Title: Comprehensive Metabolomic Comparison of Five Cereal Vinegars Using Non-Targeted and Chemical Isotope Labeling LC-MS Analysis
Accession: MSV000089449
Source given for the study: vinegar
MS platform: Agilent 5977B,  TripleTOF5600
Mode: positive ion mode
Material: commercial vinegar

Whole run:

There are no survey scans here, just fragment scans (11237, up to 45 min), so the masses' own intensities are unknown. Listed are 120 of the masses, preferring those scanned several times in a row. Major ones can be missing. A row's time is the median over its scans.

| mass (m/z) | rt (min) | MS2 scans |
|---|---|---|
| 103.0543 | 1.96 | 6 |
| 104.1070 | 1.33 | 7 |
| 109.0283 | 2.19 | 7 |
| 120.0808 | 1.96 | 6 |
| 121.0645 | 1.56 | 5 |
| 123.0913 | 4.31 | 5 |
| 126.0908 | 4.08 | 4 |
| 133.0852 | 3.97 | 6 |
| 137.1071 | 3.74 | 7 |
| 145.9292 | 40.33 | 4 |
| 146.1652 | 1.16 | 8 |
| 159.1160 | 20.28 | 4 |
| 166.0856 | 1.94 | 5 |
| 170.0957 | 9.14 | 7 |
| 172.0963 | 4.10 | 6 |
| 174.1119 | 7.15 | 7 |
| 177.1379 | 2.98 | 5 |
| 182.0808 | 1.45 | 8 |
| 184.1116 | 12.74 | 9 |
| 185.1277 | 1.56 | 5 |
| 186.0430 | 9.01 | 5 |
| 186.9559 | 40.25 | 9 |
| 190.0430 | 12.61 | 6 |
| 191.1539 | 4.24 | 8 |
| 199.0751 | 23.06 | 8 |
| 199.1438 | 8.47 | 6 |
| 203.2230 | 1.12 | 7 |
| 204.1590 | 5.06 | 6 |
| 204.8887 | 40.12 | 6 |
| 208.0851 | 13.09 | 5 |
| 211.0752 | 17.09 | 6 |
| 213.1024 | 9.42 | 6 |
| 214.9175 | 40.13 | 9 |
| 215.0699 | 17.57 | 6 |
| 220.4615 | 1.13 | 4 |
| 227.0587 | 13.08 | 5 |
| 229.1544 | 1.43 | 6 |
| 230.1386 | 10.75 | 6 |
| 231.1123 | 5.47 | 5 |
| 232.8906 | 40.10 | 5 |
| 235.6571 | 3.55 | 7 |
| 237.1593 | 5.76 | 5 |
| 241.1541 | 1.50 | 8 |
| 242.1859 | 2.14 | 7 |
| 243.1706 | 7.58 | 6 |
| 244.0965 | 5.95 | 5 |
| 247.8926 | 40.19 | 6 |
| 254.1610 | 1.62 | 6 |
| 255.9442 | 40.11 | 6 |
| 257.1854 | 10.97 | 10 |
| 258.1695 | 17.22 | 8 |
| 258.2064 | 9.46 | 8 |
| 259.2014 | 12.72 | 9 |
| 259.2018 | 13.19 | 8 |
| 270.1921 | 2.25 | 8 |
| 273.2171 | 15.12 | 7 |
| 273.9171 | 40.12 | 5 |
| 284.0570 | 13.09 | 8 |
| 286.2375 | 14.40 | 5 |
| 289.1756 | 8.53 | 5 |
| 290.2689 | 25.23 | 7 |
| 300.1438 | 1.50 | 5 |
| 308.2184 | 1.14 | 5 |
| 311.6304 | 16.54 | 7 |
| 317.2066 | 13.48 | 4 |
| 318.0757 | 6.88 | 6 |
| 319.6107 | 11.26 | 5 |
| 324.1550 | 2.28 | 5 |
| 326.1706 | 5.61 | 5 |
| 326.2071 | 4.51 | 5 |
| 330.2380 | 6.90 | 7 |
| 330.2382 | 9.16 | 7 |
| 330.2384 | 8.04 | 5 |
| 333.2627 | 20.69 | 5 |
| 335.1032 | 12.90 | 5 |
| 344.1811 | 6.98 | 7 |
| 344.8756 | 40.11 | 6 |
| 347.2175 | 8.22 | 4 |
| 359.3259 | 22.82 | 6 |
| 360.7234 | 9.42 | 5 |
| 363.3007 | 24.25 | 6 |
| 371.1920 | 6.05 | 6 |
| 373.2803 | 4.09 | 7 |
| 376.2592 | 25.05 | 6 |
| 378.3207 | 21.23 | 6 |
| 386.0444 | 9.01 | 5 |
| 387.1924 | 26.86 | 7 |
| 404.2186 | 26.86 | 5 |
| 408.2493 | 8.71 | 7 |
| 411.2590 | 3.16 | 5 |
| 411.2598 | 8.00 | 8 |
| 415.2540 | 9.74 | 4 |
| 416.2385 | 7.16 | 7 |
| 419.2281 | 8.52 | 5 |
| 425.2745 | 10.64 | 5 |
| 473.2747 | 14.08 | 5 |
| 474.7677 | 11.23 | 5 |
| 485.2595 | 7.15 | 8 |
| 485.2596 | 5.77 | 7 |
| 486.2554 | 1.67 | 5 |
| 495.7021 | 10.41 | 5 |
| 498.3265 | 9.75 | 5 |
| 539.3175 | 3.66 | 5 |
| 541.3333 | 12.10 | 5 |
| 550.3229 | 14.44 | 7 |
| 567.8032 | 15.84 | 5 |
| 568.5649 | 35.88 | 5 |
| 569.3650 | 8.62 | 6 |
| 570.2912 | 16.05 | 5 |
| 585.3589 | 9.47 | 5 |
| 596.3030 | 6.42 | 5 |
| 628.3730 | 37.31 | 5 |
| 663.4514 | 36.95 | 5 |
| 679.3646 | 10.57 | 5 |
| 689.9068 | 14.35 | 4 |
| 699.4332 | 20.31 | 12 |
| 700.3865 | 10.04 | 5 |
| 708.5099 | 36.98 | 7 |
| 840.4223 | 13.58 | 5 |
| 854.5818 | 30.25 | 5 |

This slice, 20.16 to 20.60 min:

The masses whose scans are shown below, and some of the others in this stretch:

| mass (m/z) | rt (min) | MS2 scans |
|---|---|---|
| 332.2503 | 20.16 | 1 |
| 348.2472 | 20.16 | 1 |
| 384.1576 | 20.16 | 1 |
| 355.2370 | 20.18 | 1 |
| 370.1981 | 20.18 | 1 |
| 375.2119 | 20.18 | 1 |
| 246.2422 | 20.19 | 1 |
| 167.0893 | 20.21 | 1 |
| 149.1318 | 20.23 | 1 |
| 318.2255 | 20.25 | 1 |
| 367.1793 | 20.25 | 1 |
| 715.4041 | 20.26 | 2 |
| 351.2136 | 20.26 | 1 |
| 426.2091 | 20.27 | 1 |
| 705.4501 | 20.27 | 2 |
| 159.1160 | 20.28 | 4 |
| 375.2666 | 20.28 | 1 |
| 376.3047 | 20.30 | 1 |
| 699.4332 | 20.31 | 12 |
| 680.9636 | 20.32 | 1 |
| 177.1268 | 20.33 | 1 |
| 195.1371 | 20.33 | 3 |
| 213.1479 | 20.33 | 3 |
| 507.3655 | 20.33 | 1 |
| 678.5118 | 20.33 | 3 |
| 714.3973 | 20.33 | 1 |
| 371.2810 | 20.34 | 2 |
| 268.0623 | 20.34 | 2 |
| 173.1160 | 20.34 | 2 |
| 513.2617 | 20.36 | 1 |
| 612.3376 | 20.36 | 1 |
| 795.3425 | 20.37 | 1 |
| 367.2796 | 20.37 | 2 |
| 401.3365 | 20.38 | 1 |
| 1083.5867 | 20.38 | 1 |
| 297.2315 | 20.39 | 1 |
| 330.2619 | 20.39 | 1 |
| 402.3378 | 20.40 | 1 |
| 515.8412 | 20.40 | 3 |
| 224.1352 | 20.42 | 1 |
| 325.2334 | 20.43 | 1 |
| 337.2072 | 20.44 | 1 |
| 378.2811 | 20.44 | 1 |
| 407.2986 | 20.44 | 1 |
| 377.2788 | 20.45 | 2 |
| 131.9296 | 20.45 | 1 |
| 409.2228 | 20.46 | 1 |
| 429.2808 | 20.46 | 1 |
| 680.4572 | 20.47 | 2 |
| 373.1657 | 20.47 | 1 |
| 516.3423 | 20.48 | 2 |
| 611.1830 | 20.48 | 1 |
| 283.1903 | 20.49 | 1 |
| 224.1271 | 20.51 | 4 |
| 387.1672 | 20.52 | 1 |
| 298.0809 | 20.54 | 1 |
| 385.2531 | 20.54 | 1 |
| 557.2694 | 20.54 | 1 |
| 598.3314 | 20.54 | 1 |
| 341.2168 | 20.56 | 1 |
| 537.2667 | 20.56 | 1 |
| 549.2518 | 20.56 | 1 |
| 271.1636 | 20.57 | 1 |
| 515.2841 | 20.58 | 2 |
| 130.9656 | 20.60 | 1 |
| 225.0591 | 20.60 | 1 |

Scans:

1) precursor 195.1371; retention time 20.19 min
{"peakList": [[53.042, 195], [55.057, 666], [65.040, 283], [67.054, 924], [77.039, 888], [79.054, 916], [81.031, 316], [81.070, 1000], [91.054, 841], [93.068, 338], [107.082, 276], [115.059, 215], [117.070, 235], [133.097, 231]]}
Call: Ion formula C12H19O2+; adduct and structure open.
Annotated peaks: 117.070 = C9H9+; 91.054 = C7H7+; 81.070 = C6H9+; 79.054 = C6H7+; 77.039 = C6H5+; 67.054 = C5H7+; 65.040 = C5H5+

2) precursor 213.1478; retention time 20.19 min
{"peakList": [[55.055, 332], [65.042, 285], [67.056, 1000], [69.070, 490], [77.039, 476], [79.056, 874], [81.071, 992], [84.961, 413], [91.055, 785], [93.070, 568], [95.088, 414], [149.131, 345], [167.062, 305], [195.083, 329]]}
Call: Ion formula C12H21O3+; adduct and structure open. This ion alone may not settle the call. Some main peaks are unassigned, so the spectrum may be mixed.

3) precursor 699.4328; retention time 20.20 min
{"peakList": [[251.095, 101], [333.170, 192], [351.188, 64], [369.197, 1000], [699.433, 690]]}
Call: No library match. Formula candidates: C34H69O10P2+ 0.10.

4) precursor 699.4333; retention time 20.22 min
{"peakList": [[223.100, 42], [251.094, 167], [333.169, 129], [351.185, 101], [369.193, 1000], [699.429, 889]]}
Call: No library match. Formula candidates: C36H64N2O9P+ 0.18.

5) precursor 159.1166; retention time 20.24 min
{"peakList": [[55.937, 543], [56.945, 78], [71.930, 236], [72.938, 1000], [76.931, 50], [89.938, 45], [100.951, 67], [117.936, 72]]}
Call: Ion formula C12H15+; adduct and structure open. This ion alone may not settle the call. Some main peaks are unassigned, so the spectrum may be mixed.

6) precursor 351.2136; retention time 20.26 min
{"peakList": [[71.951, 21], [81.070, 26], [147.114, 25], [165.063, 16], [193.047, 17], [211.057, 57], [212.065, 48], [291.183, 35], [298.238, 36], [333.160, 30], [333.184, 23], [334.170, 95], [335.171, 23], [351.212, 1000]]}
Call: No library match. No confident formula. Small ions: 81.070 C6H9+.

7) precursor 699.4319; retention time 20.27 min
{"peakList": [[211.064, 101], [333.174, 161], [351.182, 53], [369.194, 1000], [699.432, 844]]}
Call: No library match. Formula candidates: C38H59N4O8+ 0.09.

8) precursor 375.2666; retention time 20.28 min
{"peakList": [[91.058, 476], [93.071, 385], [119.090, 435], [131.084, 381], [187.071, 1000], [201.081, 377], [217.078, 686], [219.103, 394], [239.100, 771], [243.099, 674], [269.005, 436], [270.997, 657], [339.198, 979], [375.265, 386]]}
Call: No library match. No confident formula. Small ions: 93.071 C7H9+.

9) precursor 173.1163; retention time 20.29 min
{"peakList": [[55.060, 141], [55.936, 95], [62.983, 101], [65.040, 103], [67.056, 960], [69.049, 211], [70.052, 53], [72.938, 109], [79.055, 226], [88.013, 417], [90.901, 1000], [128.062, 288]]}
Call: Tentative composition C9H17O3+. This ion alone may not settle the call. Some main peaks are unassigned, so the spectrum may be mixed.

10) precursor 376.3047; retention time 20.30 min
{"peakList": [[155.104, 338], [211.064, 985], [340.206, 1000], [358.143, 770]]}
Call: Tentative composition C20H42NO5+. This scan alone may not settle the call.

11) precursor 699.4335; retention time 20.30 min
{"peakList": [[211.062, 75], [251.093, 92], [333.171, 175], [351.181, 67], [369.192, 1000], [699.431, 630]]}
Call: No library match. Formula candidates: C37H63O12+ 0.11.

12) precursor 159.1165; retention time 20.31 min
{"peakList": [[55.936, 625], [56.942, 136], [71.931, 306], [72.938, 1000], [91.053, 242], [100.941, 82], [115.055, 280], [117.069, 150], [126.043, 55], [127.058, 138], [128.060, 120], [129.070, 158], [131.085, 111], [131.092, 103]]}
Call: Ion formula C12H15+; adduct and structure open. This ion alone may not settle the call. Some main peaks are unassigned, so the spectrum may be mixed.

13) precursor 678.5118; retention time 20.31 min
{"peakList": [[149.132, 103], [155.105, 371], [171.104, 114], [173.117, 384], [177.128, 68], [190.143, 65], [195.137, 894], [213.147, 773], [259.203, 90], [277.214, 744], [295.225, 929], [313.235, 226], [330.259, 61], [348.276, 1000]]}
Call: Tentative composition C36H72NO10+. This scan alone may not settle the call.
Annotated peaks: 348.276 = C18H38NO5+; 295.225 = C18H31O3+; 195.137 = C12H19O2+; 190.143 = C9H20NO3+; 177.128 = C12H17O+; 173.117 = C9H17O3+; 171.104 = C12H13N+•; 149.132 = C11H17+

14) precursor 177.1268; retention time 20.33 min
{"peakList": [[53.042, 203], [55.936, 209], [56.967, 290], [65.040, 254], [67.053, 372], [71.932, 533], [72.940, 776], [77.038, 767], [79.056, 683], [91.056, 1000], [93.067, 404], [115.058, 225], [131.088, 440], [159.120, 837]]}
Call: Ion formula C12H17O+; adduct and structure open. Some main peaks are unassigned, so the spectrum may be mixed.

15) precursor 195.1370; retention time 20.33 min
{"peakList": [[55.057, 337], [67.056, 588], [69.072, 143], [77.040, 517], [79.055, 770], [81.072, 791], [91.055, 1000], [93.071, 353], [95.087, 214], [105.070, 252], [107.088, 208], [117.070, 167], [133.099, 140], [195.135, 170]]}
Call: Ion formula C12H19O2+; adduct and structure open. This scan alone may not settle the call. Some main peaks are unassigned, so the spectrum may be mixed.

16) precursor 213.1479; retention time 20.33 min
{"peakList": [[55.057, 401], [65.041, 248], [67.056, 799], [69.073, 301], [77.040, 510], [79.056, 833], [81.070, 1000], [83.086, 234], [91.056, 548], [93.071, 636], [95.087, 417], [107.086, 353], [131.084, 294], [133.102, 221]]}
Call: Ion formula C12H21O3+; adduct and structure open. This ion alone may not settle the call.

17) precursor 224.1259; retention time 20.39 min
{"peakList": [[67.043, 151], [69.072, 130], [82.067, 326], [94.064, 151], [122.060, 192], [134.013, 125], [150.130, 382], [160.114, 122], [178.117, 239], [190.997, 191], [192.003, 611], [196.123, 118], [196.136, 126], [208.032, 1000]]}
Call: Tentative composition C12H18NO3+. This scan alone may not settle the call. Some main peaks are unassigned, so the spectrum may be mixed.

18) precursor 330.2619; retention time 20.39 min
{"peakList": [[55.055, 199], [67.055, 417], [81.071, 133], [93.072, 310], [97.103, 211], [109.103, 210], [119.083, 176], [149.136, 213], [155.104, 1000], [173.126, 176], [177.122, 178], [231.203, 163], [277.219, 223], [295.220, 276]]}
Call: Ion formula C18H36NO4+; adduct and structure open. Some main peaks are unassigned, so the spectrum may be mixed.

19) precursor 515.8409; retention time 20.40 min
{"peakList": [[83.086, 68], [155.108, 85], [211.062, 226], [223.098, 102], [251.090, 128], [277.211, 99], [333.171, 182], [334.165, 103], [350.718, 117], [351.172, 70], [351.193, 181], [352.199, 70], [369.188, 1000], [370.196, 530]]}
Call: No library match. No confident formula. Small ions: 155.108 C9H15O2+, 83.086 C6H11+.

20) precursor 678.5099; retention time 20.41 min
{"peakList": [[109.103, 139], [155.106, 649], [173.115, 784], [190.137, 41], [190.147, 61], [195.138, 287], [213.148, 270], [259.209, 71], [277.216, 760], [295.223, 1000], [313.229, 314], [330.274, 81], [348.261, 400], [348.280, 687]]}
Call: Tentative composition C36H72NO10+. This scan alone may not settle the call.
Annotated peaks: 348.280 = C26H36+•; 277.216 = C18H29O2+; 213.148 = C12H21O3+; 195.138 = C12H19O2+; 155.106 = C9H15O2+

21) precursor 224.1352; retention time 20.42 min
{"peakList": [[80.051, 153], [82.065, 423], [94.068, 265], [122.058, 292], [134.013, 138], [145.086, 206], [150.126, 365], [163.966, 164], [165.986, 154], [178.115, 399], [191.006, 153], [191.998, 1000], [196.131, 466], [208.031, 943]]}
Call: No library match. No confident formula. Small ions: 82.065 C5H8N+.

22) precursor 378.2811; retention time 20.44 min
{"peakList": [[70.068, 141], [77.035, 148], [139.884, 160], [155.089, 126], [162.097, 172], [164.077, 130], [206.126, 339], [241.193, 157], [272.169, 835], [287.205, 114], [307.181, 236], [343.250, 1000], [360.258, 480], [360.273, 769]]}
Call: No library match. No confident formula. Neutral losses: H2O to 360.273.

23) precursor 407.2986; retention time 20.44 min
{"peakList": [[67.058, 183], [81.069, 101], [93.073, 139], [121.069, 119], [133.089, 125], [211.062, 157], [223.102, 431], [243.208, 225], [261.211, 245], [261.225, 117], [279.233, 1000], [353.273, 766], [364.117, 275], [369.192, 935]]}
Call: Tentative composition C21H43O7+. This scan alone may not settle the call.

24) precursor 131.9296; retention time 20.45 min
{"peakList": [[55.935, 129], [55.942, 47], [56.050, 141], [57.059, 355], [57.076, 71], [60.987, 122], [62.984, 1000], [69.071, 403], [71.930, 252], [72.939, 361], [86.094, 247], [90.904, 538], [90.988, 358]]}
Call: Reads as inorganic or metal-containing ion.

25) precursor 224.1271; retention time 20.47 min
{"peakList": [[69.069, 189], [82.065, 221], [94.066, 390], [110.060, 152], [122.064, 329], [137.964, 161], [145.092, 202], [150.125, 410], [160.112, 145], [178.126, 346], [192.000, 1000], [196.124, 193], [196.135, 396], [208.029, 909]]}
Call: Tentative composition C12H18NO3+. Some main peaks are unassigned, so the spectrum may be mixed.

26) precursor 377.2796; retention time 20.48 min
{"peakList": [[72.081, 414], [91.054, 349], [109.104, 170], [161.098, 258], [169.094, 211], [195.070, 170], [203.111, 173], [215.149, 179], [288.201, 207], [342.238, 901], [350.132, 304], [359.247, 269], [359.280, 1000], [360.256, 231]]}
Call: Tentative composition C22H37N2O3+.

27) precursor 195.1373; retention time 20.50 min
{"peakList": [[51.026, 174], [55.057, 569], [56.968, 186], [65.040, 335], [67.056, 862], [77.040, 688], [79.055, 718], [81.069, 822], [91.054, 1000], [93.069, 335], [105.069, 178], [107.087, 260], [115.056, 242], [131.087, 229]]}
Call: Ion formula C12H19O2+; adduct and structure open. This ion alone may not settle the call.

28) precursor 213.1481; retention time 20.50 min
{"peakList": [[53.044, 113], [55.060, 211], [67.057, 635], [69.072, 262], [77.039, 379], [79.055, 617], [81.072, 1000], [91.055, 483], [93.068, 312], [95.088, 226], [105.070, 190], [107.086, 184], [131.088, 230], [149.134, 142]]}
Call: Ion formula C12H21O3+; adduct and structure open. This ion alone may not settle the call. Some main peaks are unassigned, so the spectrum may be mixed.

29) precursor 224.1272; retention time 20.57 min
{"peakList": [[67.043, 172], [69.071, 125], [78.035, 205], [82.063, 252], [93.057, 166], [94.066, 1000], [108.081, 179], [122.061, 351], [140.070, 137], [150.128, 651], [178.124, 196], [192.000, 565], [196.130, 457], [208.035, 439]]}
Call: Ion formula C12H18NO3+; adduct and structure open. Class: Carboxylic acids and derivatives.
Annotated peaks: 178.124 = C11H16NO+ (CH2O2 lost); 150.128 = C10H16N+ (C2H2O3 lost); 140.070 = C7H10NO2+ (C5H8O lost); 108.081 = C7H10N+; 94.066 = C6H8N+; 93.057 = C6H7N+•; 78.035 = C5H4N+; 69.071 = C5H9+

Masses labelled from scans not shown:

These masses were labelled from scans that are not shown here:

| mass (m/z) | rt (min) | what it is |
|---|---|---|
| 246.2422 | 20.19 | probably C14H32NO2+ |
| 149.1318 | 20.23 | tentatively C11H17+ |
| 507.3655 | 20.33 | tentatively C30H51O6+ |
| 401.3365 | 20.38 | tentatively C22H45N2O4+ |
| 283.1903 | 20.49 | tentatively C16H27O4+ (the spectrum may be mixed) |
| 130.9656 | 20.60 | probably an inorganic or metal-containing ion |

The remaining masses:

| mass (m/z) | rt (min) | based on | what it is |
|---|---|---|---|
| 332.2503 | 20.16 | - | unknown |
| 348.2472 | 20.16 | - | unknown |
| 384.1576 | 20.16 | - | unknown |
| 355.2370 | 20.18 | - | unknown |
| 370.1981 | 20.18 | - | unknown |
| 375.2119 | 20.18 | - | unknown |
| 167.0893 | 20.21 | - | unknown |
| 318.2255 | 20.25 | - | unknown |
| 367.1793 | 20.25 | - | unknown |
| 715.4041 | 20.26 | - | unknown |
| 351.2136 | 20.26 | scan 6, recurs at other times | unknown (perhaps background, or a peak's tail) |
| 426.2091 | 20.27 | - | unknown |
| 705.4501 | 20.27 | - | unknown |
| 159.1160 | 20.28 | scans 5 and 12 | probably C12H15+ (the spectrum may be mixed) |
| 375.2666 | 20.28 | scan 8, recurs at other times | unknown (perhaps background, or a peak's tail) |
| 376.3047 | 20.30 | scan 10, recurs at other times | tentatively C20H42NO5+ (perhaps background, or a peak's tail) |
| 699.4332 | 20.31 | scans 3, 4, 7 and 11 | unknown |
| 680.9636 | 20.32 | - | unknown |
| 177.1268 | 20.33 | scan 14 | probably C12H17O+ (the spectrum may be mixed) |
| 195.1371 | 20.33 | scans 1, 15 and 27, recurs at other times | C12H19O2+ (perhaps background, or a peak's tail) |
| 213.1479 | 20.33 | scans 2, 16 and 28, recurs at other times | probably C12H21O3+ (the spectrum may be mixed) (perhaps background, or a peak's tail) |
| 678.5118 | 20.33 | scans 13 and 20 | tentatively C36H72NO10+ |
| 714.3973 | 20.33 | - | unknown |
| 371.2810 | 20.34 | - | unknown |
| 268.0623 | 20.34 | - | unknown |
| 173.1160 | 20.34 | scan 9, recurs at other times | tentatively C9H17O3+ (the spectrum may be mixed) (perhaps background, or a peak's tail) |
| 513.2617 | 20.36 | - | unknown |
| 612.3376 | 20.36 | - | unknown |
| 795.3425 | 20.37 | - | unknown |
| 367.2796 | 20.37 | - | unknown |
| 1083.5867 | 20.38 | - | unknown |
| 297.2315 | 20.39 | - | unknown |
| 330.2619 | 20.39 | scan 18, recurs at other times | probably C18H36NO4+ (the spectrum may be mixed) (perhaps background, or a peak's tail) |
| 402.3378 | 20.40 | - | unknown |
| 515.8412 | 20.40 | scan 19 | unknown |
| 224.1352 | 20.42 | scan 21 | unknown |
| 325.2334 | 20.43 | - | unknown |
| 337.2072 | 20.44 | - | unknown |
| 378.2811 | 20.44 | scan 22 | unknown |
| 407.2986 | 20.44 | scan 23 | tentatively C21H43O7+ |
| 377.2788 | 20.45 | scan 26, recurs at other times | tentatively C22H37N2O3+ (perhaps background, or a peak's tail) |
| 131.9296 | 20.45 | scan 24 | probably an inorganic or metal-containing ion |
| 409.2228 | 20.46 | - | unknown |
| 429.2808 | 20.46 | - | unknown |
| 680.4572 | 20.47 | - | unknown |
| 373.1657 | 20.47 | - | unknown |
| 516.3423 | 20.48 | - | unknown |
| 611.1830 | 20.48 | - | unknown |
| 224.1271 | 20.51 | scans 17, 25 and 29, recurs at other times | tentatively C12H18NO3+ (the spectrum may be mixed) (perhaps background, or a peak's tail) |
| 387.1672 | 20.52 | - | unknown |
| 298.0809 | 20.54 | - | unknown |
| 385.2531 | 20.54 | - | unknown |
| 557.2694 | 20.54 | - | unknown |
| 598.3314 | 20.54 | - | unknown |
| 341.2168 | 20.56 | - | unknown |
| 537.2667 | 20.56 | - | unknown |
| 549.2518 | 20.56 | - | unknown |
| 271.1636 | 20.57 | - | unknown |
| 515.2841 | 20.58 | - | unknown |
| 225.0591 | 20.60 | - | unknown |